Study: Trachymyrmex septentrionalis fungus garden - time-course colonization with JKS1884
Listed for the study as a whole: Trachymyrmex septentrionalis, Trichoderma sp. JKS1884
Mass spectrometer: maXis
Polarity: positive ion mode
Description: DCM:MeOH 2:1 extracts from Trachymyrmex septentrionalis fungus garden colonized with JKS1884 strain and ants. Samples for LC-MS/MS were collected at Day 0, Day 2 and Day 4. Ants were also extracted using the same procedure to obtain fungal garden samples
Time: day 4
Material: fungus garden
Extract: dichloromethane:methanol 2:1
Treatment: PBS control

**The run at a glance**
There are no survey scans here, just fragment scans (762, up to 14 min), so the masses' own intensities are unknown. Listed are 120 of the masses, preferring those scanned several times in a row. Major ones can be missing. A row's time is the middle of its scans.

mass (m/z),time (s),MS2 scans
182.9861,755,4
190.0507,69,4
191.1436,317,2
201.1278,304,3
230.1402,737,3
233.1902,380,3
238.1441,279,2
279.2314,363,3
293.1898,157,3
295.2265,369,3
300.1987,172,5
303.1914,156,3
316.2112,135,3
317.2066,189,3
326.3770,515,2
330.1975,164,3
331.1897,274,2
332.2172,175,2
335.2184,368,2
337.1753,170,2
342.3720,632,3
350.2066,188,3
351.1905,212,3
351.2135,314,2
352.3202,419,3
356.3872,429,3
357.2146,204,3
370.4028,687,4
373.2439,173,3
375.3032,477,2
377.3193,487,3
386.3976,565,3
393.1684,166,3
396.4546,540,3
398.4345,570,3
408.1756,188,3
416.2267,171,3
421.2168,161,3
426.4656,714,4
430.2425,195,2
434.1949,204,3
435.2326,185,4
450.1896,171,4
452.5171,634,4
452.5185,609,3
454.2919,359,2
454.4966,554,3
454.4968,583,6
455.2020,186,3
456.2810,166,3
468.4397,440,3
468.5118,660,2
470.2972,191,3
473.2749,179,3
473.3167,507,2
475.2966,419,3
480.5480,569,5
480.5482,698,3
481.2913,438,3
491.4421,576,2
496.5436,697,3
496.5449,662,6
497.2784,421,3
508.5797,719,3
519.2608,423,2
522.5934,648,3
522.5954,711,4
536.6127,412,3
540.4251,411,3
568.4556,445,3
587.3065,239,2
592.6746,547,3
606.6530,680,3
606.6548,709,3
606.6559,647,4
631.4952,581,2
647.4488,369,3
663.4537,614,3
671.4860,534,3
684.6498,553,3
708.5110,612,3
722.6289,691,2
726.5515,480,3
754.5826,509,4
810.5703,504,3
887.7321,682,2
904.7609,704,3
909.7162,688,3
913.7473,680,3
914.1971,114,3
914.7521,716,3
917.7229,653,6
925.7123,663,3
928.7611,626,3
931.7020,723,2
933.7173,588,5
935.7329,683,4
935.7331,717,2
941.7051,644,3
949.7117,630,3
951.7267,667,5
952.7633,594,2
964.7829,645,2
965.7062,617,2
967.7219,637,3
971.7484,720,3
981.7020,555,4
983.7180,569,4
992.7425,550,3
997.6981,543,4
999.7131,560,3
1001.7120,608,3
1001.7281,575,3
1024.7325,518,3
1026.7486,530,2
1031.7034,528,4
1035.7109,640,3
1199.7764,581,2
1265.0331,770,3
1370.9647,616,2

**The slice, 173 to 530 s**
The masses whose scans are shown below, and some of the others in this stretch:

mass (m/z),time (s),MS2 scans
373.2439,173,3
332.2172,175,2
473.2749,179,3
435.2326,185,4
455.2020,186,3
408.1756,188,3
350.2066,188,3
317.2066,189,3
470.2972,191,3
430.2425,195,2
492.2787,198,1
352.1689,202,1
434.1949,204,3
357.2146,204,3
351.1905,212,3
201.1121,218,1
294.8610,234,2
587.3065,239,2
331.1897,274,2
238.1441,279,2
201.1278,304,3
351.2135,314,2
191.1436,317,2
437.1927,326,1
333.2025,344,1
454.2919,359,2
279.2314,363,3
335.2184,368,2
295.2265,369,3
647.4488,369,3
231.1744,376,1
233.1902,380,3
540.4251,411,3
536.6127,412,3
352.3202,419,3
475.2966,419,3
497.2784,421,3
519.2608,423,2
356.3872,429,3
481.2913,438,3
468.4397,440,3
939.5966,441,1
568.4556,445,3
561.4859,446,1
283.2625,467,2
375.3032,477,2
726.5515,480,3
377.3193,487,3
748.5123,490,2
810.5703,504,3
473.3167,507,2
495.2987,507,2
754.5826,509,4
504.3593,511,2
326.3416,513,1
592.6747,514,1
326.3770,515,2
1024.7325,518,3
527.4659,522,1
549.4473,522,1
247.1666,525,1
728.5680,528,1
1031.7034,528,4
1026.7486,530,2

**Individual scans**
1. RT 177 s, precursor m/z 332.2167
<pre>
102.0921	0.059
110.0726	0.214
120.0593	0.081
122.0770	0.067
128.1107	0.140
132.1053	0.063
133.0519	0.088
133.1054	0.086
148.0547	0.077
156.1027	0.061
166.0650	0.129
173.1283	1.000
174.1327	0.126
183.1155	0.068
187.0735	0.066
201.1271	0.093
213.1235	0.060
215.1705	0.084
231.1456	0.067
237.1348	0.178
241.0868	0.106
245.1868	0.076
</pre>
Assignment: Tentative composition C15H30N3O5+. This scan alone may not settle the call. Confidence 0.62.
Assigned peaks:
  245.1868 C12H25N2O3+ (loss of C3H5NO2)
  213.1235 C10H17N2O3+
  187.0735 C7H11N2O4+
  173.1283 C8H17N2O2+
  166.0650 C12H8N+
  156.1027 C8H14NO2+
  110.0726 C5H8N3+
  102.0921 C5H12NO+

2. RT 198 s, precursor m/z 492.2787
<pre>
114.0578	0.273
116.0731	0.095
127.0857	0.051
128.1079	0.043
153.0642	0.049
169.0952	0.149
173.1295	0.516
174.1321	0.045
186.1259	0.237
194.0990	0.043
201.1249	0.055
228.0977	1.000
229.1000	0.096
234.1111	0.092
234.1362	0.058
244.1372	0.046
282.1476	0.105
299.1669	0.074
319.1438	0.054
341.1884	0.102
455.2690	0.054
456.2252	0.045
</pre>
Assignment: Ion C22H39N5NaO6+, likely [M+Na]+ of C22H39N5O6; structure open. This ion alone may not settle the call. Confidence 0.86.
Assigned peaks:
  341.1884 C20H25N2O3+
  299.1669 C19H23O3+
  173.1295 C8H17N2O2+
  169.0952 C6H14N2NaO2+
  153.0642 C5H10N2NaO2+
  128.1079 C7H14NO+

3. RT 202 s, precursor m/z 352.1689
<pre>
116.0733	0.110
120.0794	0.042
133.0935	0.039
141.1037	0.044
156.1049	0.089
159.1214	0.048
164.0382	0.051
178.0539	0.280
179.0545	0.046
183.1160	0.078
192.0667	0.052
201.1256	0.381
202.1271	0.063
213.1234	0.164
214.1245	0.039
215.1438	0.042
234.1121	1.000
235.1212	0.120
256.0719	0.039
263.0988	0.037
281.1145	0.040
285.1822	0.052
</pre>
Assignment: Formula candidates: C17H26N3O3S+ 0.14. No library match.

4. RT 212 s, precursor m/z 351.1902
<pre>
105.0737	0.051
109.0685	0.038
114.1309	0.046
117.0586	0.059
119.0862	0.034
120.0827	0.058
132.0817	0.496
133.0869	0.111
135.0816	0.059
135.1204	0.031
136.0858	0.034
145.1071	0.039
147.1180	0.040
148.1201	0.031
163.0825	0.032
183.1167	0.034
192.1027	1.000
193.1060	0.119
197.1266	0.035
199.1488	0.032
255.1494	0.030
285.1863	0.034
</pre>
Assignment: Ion C18H27N2O5+, likely [M+H]+ of C18H26N2O5; structure open. Confidence 0.90. Likely class: Carboxylic acids and derivatives.
Chance of each structure for C18H26N2O5 [M+H]+:
  CC(C)CC(NC(=O)C(Cc1ccccc1)NCCC(=O)O)C(=O)O: 0.37
  none of these: 0.63
Assigned peaks:
  192.1027 C11H14NO2+
  147.1180 C11H15+
  135.0816 C9H11O+
  132.0817 C9H10N+

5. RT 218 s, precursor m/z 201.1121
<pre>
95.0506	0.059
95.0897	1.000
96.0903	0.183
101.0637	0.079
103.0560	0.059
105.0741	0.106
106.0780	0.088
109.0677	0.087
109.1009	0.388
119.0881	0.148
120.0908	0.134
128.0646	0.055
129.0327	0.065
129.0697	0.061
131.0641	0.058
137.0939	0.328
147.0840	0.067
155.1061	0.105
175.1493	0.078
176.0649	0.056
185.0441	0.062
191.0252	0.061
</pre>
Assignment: Tentative composition C10H17O4+. This scan alone may not settle the call. Much of the strong signal is not assigned to this ion.

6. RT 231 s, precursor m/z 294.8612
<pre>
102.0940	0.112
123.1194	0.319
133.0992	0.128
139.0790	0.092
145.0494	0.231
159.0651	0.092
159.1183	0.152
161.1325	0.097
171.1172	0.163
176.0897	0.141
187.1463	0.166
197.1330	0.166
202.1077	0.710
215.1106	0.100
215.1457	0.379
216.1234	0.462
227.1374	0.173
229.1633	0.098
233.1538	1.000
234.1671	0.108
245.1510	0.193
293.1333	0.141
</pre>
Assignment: No formula scored well. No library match.

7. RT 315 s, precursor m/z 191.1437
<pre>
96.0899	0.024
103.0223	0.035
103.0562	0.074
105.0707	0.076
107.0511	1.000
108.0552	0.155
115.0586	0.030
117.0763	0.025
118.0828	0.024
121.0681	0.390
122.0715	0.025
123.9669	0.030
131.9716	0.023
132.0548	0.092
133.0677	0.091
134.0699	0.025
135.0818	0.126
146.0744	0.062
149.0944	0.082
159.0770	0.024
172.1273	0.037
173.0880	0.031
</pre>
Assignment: Ion formula C13H19O+; adduct and structure open. This scan alone may not settle the call. Much of the strong signal is not assigned to this ion.

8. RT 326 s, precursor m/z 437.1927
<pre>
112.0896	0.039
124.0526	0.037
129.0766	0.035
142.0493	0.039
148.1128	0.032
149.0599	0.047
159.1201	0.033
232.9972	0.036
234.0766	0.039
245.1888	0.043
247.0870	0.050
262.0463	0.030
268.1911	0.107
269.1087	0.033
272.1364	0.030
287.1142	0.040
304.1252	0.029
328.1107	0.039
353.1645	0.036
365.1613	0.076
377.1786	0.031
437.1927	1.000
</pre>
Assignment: Tentative composition C24H30NaO6+. This ion alone may not settle the call.

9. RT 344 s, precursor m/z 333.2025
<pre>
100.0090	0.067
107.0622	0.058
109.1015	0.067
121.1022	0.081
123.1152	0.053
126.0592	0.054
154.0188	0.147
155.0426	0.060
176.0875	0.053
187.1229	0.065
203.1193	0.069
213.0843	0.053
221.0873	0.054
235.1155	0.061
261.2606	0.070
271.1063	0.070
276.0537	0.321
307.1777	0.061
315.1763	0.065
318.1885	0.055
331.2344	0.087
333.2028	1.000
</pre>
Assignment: Tentative composition C18H30NaO4+. This ion alone may not settle the call.

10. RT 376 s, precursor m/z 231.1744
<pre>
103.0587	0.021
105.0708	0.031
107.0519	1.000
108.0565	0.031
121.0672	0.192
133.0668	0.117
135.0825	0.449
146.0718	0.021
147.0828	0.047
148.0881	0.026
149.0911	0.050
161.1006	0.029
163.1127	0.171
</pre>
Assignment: Tentative composition C16H23O+. This scan alone may not settle the call. Much of the strong signal is not assigned to this ion.

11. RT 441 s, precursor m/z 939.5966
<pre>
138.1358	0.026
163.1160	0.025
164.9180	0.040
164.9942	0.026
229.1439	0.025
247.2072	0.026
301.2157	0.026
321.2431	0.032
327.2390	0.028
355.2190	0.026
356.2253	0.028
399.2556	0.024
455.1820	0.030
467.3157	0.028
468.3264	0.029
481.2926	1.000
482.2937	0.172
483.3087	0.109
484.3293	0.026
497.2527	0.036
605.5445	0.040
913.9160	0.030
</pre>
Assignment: Tentative composition C56H84NaO10+. This ion alone may not settle the call. Confidence 0.72.

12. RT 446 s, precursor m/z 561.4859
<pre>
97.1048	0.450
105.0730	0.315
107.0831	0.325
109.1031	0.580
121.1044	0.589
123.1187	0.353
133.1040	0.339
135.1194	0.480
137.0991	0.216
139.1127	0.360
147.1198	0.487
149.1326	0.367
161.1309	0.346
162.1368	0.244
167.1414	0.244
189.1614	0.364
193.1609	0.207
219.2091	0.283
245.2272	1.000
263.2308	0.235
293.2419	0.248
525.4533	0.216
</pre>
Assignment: Ion formula C36H65O4+; adduct and structure open. This scan alone may not settle the call. Much of the strong signal is not assigned to this ion.

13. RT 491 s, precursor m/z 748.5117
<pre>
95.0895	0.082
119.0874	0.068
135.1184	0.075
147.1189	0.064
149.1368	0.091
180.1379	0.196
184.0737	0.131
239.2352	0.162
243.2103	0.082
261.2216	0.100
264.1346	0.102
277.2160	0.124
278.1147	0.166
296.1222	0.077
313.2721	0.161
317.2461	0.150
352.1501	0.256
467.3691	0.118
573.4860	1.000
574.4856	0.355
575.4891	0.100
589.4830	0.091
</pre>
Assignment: Tentative composition C39H75NO10P+. Confidence 0.55.
Assigned peaks:
  589.4830 C37H65O5+
  574.4856 C36H64NO4+
  467.3691 C28H52O3P+
  278.1147 C11H21NO5P+
  277.2160 C18H29O2+
  261.2216 C18H29O+
  243.2103 C18H27+
  184.0737 C5H15NO4P+
  135.1184 C10H15+

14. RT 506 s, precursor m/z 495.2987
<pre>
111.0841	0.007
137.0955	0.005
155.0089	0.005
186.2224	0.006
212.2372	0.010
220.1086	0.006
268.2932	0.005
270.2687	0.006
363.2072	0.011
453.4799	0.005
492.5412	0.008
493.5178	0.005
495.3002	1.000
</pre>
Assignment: Ion formula C29H45NaO3P+; adduct and structure open. This ion alone may not settle the call.

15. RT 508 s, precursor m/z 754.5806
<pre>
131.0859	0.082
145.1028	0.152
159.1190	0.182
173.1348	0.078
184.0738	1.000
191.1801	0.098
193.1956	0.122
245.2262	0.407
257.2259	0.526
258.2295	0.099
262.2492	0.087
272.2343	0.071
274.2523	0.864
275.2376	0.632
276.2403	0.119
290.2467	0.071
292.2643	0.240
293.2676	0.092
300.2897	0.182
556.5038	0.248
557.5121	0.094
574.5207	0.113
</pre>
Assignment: Neutral losses: C6H12O6 to 574.5207. Low-mass fragments fit 145.1028 C11H13+, 131.0859 C10H11+. No formula scored well. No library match.

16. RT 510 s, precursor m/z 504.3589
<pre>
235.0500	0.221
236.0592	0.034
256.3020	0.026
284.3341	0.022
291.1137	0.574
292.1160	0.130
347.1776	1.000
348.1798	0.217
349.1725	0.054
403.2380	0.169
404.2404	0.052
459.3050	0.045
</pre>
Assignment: Tentative composition C30H51NO3P+. This scan alone may not settle the call.

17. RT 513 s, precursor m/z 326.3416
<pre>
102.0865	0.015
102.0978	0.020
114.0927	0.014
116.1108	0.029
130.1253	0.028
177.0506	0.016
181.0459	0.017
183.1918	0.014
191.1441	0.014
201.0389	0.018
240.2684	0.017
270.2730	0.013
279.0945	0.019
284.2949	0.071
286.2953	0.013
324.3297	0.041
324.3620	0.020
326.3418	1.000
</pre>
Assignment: Tentative composition C21H44NO+.

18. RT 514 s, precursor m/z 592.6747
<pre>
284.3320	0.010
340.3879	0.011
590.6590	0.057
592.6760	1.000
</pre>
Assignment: Ion formula C41H86N+; adduct and structure open.

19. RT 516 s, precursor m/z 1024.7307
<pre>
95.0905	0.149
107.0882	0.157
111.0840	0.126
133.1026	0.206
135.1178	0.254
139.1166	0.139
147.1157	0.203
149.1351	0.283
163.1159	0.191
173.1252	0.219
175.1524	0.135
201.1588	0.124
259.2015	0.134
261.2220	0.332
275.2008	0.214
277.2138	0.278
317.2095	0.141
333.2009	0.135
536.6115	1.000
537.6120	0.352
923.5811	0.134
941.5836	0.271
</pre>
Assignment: Low-mass fragments fit 135.1178 C10H15+, 133.1026 C10H13+. No formula scored well. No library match.

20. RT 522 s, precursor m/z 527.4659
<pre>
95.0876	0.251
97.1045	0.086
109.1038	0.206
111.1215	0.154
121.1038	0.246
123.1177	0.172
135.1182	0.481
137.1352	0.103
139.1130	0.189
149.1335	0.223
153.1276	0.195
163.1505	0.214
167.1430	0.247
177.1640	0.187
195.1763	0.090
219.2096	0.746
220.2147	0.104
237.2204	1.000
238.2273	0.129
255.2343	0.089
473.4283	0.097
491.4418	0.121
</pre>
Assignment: Tentative composition C32H63O5+. This ion alone may not settle the call.

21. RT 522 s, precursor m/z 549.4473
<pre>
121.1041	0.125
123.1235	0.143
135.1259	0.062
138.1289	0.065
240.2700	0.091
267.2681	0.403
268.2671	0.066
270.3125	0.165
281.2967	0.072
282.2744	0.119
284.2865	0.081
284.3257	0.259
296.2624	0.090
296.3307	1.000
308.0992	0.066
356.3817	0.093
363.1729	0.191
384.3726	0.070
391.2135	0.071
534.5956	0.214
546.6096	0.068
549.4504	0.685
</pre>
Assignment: Ion formula C32H62NaO5+; adduct and structure open. This ion alone may not settle the call. Much of the strong signal is not assigned to this ion.

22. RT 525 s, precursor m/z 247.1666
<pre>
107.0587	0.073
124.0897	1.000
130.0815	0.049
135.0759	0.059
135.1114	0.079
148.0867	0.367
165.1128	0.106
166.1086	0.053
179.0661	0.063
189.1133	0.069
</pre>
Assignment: Tentative composition C12H19N6+. The call may need more than this one scan. Much of the strong signal is not assigned to this ion.

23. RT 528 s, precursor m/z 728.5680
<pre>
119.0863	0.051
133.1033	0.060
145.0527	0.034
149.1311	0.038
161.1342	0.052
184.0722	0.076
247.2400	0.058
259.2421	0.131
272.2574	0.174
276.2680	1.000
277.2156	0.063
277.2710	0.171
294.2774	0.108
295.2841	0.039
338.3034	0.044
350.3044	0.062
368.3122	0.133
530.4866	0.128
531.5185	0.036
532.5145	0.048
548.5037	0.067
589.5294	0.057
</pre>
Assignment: Low-mass fragments fit 161.1342 C12H17+, 119.0863 C9H11+. No formula scored well. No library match.

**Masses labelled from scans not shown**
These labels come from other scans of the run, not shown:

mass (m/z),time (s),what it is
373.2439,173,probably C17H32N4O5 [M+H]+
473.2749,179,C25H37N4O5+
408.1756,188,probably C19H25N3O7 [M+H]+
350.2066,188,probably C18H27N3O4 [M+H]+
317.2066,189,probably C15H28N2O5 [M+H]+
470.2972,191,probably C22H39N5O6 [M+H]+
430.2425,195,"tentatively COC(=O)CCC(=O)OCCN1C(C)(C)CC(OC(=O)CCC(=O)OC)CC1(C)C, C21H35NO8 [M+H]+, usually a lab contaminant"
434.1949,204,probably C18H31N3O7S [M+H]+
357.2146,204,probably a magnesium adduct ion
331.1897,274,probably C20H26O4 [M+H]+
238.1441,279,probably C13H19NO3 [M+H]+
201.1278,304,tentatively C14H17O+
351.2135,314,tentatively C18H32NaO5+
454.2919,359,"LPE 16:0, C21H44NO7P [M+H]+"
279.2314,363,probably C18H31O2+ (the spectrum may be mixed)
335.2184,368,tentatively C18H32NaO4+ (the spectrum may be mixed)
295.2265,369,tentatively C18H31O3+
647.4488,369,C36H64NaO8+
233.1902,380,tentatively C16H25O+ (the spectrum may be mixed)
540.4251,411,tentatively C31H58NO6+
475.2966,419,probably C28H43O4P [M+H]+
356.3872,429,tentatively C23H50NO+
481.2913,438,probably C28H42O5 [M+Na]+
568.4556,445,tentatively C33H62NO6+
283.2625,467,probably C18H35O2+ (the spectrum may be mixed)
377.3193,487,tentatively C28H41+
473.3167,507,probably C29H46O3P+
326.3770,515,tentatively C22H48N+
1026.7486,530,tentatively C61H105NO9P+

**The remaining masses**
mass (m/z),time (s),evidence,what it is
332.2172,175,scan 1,tentatively C15H30N3O5+
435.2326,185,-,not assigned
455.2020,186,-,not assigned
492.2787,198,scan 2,probably C22H39N5O6 [M+Na]+
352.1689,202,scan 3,not assigned
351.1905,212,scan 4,probably C18H26N2O5 [M+H]+
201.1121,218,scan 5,tentatively C10H17O4+ (the spectrum may be mixed)
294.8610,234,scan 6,not assigned
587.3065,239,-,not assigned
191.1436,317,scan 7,probably C13H19O+ (the spectrum may be mixed)
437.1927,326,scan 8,tentatively C24H30NaO6+
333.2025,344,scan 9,tentatively C18H30NaO4+
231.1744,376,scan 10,tentatively C16H23O+ (the spectrum may be mixed)
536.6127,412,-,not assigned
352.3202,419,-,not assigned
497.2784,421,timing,probably [M+Na]+ of the molecule that gives 475.2966 (C28H43O4P)
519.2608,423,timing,probably [M+2Na-H]+ of the molecule that gives 475.2966 (C28H43O4P)
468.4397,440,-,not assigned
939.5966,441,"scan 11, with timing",probably [2M+Na]+ of the molecule that gives 481.2913 (C28H42O5)
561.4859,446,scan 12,probably C36H65O4+ (the spectrum may be mixed)
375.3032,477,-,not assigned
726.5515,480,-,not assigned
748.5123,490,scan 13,tentatively C39H75NO10P+
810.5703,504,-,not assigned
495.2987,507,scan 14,probably C29H45NaO3P+
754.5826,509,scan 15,not assigned
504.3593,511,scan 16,tentatively C30H51NO3P+
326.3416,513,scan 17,tentatively C21H44NO+
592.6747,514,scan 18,probably C41H86N+
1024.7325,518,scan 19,not assigned
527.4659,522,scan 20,tentatively C32H63O5+
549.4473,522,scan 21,probably C32H62NaO5+ (the spectrum may be mixed)
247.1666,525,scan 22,tentatively C12H19N6+ (the spectrum may be mixed)
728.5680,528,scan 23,not assigned
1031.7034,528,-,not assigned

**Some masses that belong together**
- At 419 s, 3 masses probably come from one molecule, C28H43O4P: 475.2966 [M+H]+, 497.2784 [M+Na]+ and 519.2608 [M+2Na-H]+.
- At 438 s, 2 masses probably come from one molecule, C28H42O5: 481.2913 [M+Na]+ and 939.5966 [2M+Na]+.